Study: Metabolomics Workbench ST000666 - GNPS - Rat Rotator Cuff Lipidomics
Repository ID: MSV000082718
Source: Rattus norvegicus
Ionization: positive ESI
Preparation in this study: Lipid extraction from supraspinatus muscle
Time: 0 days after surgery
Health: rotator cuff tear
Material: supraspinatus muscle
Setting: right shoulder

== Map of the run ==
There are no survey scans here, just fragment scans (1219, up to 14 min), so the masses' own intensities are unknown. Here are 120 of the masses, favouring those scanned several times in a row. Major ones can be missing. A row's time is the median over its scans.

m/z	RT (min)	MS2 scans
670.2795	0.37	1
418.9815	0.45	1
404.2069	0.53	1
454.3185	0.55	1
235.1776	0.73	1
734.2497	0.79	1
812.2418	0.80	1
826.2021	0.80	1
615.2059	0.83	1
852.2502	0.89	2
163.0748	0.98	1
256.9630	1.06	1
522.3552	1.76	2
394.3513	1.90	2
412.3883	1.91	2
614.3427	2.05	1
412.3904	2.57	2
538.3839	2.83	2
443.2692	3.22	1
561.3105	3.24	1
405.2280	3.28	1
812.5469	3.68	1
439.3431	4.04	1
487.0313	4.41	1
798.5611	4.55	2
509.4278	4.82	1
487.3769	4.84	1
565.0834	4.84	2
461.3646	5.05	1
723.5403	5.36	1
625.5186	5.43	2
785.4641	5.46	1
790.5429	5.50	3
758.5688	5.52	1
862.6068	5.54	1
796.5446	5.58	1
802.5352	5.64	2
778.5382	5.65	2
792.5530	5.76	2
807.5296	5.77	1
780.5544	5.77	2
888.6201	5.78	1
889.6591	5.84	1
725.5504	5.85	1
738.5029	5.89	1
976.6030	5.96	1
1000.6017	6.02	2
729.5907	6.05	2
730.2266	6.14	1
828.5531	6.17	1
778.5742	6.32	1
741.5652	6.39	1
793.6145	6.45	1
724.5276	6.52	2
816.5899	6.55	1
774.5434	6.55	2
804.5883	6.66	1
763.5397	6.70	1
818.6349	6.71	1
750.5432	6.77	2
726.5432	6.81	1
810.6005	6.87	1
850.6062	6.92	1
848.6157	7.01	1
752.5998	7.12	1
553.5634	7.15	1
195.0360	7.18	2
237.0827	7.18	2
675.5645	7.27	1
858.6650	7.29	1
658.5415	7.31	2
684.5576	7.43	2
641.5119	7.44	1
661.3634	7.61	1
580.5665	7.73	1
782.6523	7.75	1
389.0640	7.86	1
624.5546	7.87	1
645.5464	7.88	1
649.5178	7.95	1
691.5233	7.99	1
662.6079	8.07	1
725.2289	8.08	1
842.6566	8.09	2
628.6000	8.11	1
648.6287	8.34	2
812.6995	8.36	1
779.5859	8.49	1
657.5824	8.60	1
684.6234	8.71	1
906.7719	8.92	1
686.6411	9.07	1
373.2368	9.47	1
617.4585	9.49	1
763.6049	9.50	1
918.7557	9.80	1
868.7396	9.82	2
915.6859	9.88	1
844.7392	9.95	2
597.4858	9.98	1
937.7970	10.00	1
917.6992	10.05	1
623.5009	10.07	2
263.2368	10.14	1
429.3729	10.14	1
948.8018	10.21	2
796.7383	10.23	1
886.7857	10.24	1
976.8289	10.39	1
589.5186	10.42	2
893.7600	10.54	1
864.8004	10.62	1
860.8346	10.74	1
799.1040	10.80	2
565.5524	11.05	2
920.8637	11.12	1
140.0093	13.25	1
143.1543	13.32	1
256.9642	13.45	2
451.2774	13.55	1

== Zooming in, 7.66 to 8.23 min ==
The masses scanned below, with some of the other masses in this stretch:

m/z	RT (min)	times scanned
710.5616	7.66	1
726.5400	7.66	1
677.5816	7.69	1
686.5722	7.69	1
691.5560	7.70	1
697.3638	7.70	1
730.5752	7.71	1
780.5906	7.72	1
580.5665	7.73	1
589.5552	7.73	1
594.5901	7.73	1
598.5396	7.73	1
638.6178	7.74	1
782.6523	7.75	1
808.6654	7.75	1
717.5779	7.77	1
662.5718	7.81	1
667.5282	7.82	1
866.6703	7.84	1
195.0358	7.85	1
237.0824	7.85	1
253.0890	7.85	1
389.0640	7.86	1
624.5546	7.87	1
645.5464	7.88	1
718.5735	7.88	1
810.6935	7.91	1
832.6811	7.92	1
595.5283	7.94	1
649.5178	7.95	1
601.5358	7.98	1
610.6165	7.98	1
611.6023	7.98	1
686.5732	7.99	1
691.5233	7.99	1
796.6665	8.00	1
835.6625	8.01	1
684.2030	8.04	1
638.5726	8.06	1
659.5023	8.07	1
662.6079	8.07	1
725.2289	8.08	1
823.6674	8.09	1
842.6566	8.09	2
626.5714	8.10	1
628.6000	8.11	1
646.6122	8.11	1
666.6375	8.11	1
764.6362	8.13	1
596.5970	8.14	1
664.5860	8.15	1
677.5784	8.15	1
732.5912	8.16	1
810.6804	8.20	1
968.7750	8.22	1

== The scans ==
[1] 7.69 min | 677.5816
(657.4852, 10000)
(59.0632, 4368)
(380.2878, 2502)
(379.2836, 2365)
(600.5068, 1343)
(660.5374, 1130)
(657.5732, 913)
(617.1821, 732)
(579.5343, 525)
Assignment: Composition C41H77N2O5+; not identified further. Another ion of the same compound would help confirm this.

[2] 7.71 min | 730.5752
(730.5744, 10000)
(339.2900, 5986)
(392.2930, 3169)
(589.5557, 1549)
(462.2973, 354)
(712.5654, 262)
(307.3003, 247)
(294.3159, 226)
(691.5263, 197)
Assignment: Composition C41H81NO7P+; not identified further. (p = 1.00). Class: Glycerophospholipids.
Assigned peaks: 307.3003 C21H39O+; 339.2900 C21H39O3+; 462.2973 C23H45NO6P+; 589.5557 C39H73O3+; 712.5654 C41H79NO6P+ (H2O lost); 730.5744 precursor

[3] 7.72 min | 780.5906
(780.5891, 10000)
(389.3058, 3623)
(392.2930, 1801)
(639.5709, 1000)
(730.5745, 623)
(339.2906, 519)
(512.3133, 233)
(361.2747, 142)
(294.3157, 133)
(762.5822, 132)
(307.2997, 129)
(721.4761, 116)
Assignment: A weak lead: PE O-40:5, C45H82NO7P, [M+H]+. (p = 0.51).
Assigned peaks: 339.2906 C21H39O3+; 389.3058 C25H41O3+; 512.3133 C27H47NO6P+; 639.5709 C43H75O3+; 730.5745 C41H81NO7P+ (C4H2 lost); 780.5891 precursor

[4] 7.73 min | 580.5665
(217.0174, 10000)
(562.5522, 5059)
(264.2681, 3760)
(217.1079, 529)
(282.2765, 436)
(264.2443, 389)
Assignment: Composition C37H74NO3+; not identified further.

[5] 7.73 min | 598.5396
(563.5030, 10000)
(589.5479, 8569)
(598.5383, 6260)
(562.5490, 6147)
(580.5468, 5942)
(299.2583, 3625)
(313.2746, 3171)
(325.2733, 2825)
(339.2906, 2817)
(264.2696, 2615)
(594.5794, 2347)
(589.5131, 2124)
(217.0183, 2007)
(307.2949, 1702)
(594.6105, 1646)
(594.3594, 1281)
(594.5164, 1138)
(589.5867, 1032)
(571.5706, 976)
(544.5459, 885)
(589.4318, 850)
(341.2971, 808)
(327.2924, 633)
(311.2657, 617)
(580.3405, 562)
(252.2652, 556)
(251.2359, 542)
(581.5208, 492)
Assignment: Composition C36H72NO5+; not identified further. Much of the strong signal is not assigned to this ion.

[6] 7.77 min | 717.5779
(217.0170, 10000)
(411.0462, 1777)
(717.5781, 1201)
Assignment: Best ion formula, uncertain: C43H77N2O6+. Another ion of the same compound would help confirm this.

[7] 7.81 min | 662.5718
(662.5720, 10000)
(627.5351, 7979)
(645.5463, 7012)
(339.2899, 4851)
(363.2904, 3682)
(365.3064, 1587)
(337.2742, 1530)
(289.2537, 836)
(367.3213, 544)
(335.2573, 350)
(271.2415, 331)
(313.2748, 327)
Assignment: Lipid: DG 38:4 (C41H72O5, [M+NH4]+).
Assigned peaks: 271.2415 C20H31+; 289.2537 C20H33O+; 313.2748 C19H37O3+; 335.2573 C21H35O3+; 337.2742 C21H37O3+; 339.2899 C21H39O3+; 363.2904 C23H39O3+; 365.3064 C23H41O3+; 367.3213 C23H43O3+; 627.5351 C41H71O4+ (H2O + NH3 lost); 645.5463 C41H73O5+ (NH3 lost); 662.5720 precursor

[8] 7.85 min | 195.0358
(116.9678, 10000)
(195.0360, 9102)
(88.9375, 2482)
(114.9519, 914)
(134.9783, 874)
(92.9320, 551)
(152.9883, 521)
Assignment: Likely inorganic or metal-containing ion. (p = 0.80)

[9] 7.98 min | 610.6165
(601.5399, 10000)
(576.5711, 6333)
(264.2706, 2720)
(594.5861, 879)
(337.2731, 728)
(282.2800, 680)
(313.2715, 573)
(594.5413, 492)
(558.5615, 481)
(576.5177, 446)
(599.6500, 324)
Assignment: Likely inorganic or metal-containing ion. (p = 0.65)

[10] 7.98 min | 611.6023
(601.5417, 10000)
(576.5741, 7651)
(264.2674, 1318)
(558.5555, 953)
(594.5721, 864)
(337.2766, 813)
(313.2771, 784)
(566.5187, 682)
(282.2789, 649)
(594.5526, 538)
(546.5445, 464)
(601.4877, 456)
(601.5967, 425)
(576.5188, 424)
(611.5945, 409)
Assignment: Likely inorganic or metal-containing ion. (p = 0.65)

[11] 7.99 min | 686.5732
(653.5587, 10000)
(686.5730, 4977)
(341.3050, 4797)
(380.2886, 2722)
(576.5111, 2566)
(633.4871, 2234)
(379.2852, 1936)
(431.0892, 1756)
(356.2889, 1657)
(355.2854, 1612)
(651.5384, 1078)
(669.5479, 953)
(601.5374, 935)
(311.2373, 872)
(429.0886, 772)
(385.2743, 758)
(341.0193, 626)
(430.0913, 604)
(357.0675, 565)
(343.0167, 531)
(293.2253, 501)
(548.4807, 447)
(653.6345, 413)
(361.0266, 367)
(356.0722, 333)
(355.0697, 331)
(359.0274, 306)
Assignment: Level 3: DG 18:0_22:6 | C43H72O5 | [M+NH4]+.
Assigned peaks: 293.2253 C22H29+; 311.2373 C22H31O+; 341.3050 C21H41O3+; 355.2854 C21H39O4+; 379.2852 C23H39O4+; 385.2743 C25H37O3+; 651.5384 C43H71O4+ (H2O + NH3 lost); 669.5479 C43H73O5+ (NH3 lost); 686.5730 precursor

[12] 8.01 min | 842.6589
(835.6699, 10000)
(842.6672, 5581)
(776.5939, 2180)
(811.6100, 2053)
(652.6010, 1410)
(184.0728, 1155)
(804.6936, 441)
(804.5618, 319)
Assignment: Best ion formula, uncertain: C48H93NO8P+.

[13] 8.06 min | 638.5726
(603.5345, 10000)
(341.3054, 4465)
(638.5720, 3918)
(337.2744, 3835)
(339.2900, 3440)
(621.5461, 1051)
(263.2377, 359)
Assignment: diacylglycerol; DG 36:2; C39H72O5; [M+NH4]+.
Assigned peaks: 337.2744 C21H37O3+; 339.2900 C21H39O3+; 341.3054 C21H41O3+; 603.5345 C39H71O4+ (H2O + NH3 lost); 621.5461 C39H73O5+ (NH3 lost); 638.5720 precursor

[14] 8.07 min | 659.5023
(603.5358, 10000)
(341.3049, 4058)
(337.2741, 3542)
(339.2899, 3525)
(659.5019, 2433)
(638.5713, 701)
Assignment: Appears at about the same time as scan 13, and together they fit one molecule, C39H72O5, as [M+NH4]+ there and [M+K]+ here. The ion is then C39H72KO5+.
Assigned peaks: 337.2741 C21H37O3+; 339.2899 C21H39O3+; 341.3049 C21H41O3+; 603.5358 C39H71O4+ (HKO lost); 659.5019 precursor

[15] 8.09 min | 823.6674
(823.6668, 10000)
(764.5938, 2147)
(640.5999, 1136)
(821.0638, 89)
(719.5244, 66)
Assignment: Lipid SM 41:1;O2 (C46H93N2O6P, [M+Na]+); chains and positions are not fixed. (p = 0.93).
Assigned peaks: 764.5938 C43H84NNaO6P+ (C3H9N lost); 823.6668 precursor

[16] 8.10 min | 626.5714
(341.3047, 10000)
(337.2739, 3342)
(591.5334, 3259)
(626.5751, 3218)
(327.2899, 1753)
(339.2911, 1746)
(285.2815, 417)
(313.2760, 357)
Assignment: Likely formula C38H72O5 ([M+NH4]+, ion C38H76NO5+). (p = 1.00). Class: Glycerolipids.
Assigned peaks: 327.2899 C20H39O3+; 337.2739 C21H37O3+; 339.2911 C21H39O3+; 341.3047 C21H41O3+; 591.5334 C38H71O4+ (H2O + NH3 lost); 626.5751 precursor

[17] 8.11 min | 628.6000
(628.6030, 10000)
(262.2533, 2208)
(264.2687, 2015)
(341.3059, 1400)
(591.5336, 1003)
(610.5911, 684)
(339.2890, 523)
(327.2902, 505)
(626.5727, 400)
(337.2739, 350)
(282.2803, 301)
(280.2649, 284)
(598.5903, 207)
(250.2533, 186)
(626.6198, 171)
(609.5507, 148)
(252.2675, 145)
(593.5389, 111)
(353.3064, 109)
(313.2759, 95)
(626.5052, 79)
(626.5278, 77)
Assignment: Level 4: C42H78NO2+.
Assigned peaks: 250.2533 C17H32N+; 252.2675 C17H34N+; 262.2533 C18H32N+; 264.2687 C18H34N+; 280.2649 C18H34NO+; 282.2803 C18H36NO+; 598.5903 C41H76NO+ (CH2O lost); 610.5911 C42H76NO+ (H2O lost); 628.6030 precursor

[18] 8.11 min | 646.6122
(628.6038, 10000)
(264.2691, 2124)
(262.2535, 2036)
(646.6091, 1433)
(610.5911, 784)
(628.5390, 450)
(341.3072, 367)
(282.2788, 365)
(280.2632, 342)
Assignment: Composition C42H80NO3+; not identified further. (p = 0.99). Class: Sphingolipids.
Assigned peaks: 262.2535 C18H32N+; 264.2691 C18H34N+; 610.5911 C42H76NO+ (2 H2O lost); 628.6038 C42H78NO2+ (H2O lost); 646.6091 precursor

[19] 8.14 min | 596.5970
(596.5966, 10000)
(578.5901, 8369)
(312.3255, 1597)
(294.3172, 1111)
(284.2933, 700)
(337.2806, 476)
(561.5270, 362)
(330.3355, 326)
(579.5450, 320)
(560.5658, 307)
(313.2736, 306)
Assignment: Likely the lipid Cer 38:0;O2 (C38H77NO3, [M+H]+). (p = 0.74).
Assigned peaks: 284.2933 C18H38NO+; 294.3172 C20H40N+; 312.3255 C20H42NO+; 578.5901 C38H76NO2+ (H2O lost); 596.5966 precursor

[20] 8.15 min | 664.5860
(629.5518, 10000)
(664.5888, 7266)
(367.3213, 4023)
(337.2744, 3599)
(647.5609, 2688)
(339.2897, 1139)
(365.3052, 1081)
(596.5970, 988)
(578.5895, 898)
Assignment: Fragments are those of a diacylglycerol. Mass fits DG 18:2_20:1, C41H74O5, as [M+NH4]+.
Assigned peaks: 337.2744 C21H37O3+; 339.2897 C21H39O3+; 365.3052 C23H41O3+; 367.3213 C23H43O3+; 578.5895 C38H76NO2+ (C3H2O3 lost); 629.5518 C41H73O4+ (H2O + NH3 lost); 647.5609 C41H75O5+ (NH3 lost); 664.5888 precursor

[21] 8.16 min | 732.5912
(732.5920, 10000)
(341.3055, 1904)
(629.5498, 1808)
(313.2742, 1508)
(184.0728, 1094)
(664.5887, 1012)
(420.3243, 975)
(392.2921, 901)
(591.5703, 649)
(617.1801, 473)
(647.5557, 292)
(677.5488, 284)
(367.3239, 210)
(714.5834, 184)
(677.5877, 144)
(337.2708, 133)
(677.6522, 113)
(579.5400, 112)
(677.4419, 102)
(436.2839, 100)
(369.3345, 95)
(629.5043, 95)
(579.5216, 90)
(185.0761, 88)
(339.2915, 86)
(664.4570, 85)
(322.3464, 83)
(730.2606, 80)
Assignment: Composition C41H83NO7P+; not identified further. (p = 0.97). Class: Glycerophospholipids.
Assigned peaks: 184.0728 C5H15NO4P+; 313.2742 C19H37O3+; 322.3464 C22H44N+; 341.3055 C21H41O3+; 367.3239 C26H41N+•; 369.3345 C23H45O3+; 392.2921 C20H43NO4P+; 420.3243 C22H47NO4P+; 436.2839 C21H43NO6P+; 591.5703 C39H75O3+; 629.5043 C40H70O3P+; 629.5498 C41H73O4+; 677.5488 C38H78O7P+ (C3H5N lost); 677.5877 C39H82O6P+ (C2HNO lost); 714.5834 C41H81NO6P+ (H2O lost); 732.5920 precursor

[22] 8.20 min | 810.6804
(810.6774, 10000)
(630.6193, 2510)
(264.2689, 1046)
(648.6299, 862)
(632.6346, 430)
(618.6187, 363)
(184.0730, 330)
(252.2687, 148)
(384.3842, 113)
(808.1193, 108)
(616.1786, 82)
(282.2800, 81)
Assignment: hexosylceramide; HexCer 18:1;O2/24:1; C48H91NO8; [M+H]+.
Assigned peaks: 252.2687 C17H34N+; 264.2689 C18H34N+; 384.3842 C24H50NO2+; 618.6187 C41H80NO2+; 630.6193 C42H80NO2+; 632.6346 C42H82NO2+; 648.6299 C42H82NO3+; 810.6774 precursor

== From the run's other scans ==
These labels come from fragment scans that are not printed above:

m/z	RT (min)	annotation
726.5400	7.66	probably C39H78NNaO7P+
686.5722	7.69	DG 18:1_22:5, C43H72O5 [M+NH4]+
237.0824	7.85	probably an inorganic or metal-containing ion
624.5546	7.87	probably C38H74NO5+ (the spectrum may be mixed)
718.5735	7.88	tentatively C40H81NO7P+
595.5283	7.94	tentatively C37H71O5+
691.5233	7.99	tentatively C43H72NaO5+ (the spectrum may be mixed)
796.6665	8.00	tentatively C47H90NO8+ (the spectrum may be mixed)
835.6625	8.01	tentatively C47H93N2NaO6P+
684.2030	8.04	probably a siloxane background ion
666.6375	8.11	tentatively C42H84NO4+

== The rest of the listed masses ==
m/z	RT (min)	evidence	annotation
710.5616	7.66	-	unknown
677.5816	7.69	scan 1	probably C41H77N2O5+
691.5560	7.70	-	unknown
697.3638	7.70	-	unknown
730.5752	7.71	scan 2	C41H81NO7P+
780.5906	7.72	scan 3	tentatively PE O-40:5, C45H82NO7P [M+H]+
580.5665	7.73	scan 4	probably C37H74NO3+
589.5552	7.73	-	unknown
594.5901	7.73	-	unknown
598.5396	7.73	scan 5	probably C36H72NO5+ (the spectrum may be mixed)
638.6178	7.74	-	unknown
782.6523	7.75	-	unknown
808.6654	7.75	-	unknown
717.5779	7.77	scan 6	tentatively C43H77N2O6+
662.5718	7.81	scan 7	DG 38:4, C41H72O5 [M+NH4]+
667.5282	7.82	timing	probably [M+Na]+ of the molecule that gives 662.5718 (DG 38:4)
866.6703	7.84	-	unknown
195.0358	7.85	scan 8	probably an inorganic or metal-containing ion
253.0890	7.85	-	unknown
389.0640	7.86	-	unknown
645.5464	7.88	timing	probably [M+H]+ of the molecule that gives 662.5718 (DG 38:4)
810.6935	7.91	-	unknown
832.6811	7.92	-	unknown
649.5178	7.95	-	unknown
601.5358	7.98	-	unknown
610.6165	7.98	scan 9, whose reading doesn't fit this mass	unknown
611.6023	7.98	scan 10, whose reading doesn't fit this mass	unknown
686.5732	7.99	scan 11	DG 18:0_22:6, C43H72O5 [M+NH4]+
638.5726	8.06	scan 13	DG 36:2, C39H72O5 [M+NH4]+
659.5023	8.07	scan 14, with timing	probably [M+K]+ of the molecule that gives 638.5726 (DG 36:2)
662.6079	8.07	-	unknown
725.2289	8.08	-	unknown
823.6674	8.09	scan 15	SM 41:1;O2, C46H93N2O6P [M+Na]+
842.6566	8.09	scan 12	tentatively C48H93NO8P+
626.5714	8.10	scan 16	probably C38H72O5 [M+NH4]+
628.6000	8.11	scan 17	C42H78NO2+
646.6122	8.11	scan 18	C42H80NO3+
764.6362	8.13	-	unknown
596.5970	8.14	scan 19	likely Cer 38:0;O2, C38H77NO3 [M+H]+
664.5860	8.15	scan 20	DG 18:2_20:1, C41H74O5 [M+NH4]+
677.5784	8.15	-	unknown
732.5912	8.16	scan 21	C41H83NO7P+
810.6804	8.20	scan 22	HexCer 18:1;O2/24:1, C48H91NO8 [M+H]+
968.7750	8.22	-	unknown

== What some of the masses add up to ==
- At 7.81 min, 3 masses probably come from one molecule, DG 38:4 (C41H72O5): 662.5718 [M+NH4]+, 645.5464 [M+H]+ and 667.5282 [M+Na]+.
- At 8.06 min, 2 masses probably come from one molecule, DG 36:2 (C39H72O5): 638.5726 [M+NH4]+ and 659.5023 [M+K]+.